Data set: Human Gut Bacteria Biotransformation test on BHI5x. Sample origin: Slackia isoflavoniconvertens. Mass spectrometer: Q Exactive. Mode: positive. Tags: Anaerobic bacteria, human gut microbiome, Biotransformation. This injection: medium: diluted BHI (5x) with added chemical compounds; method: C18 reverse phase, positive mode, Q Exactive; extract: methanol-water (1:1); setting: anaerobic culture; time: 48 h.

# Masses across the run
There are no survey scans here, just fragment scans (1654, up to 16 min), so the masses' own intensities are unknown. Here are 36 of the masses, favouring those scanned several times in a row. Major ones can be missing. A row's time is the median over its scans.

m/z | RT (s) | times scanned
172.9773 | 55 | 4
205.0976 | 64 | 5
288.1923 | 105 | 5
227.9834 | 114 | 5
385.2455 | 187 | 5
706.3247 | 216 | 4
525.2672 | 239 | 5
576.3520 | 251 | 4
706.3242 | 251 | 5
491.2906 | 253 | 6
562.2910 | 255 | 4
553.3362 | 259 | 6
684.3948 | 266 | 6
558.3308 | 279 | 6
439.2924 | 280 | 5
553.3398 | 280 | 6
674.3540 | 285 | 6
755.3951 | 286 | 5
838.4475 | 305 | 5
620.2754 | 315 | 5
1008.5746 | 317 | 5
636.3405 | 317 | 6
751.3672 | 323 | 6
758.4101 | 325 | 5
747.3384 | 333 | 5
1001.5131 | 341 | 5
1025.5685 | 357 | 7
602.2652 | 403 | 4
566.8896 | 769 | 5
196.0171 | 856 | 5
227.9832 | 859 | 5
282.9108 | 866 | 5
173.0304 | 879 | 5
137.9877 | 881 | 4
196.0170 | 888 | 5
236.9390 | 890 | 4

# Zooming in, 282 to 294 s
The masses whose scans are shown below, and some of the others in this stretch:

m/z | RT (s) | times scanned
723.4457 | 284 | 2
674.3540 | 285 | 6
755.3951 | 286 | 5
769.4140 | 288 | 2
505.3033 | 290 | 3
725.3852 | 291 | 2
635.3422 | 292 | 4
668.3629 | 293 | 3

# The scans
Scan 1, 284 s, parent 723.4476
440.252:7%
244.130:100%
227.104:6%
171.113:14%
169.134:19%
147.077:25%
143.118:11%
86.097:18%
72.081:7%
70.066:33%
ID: Low-mass fragments fit 171.113 C8H15N2O2+, 169.134 C9H17N2O+, 147.077 C5H11N2O3+, 86.097 C5H12N+, 70.066 C4H8N+.

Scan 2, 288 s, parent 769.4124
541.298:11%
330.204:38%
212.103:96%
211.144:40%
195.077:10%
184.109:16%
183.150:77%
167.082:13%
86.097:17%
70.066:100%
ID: Ion C34H57N8O12+, likely [M+H]+ of C34H56N8O12; structure open. Confidence 0.80.

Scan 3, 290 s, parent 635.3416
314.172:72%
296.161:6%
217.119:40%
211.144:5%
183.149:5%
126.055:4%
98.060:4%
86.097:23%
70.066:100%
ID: Fragment formulas: 314.172 C14H24N3O5+, 217.119 C9H17N2O4+, 70.066 C4H8N+. Ion C30H47N6O9+, likely [M+H]+ of C30H46N6O9; structure open. Confidence 0.79.
Chance of each structure for C30H46N6O9 [M+H]+: CC(C)CC(NC(=O)C1CCCN1C(=O)C1CCC(=O)N1)C(=O)N1CCCC1C(=O)N1CCCC1C(=O)NC(C(=O)O)C(C)O (in silico), p=0.12; not listed, p=0.88

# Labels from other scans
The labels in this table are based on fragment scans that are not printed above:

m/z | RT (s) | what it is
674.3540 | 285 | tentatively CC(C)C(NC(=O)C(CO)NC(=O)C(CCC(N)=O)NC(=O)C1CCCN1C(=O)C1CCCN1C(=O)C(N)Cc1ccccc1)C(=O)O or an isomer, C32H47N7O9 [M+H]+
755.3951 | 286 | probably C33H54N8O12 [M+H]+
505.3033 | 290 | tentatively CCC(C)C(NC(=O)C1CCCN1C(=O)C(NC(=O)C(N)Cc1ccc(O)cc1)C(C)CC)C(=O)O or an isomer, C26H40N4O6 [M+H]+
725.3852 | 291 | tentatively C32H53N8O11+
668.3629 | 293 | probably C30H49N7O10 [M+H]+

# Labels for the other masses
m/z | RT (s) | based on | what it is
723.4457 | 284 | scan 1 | unassigned
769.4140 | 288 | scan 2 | probably C34H56N8O12 [M+H]+
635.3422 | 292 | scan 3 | probably C30H46N6O9 [M+H]+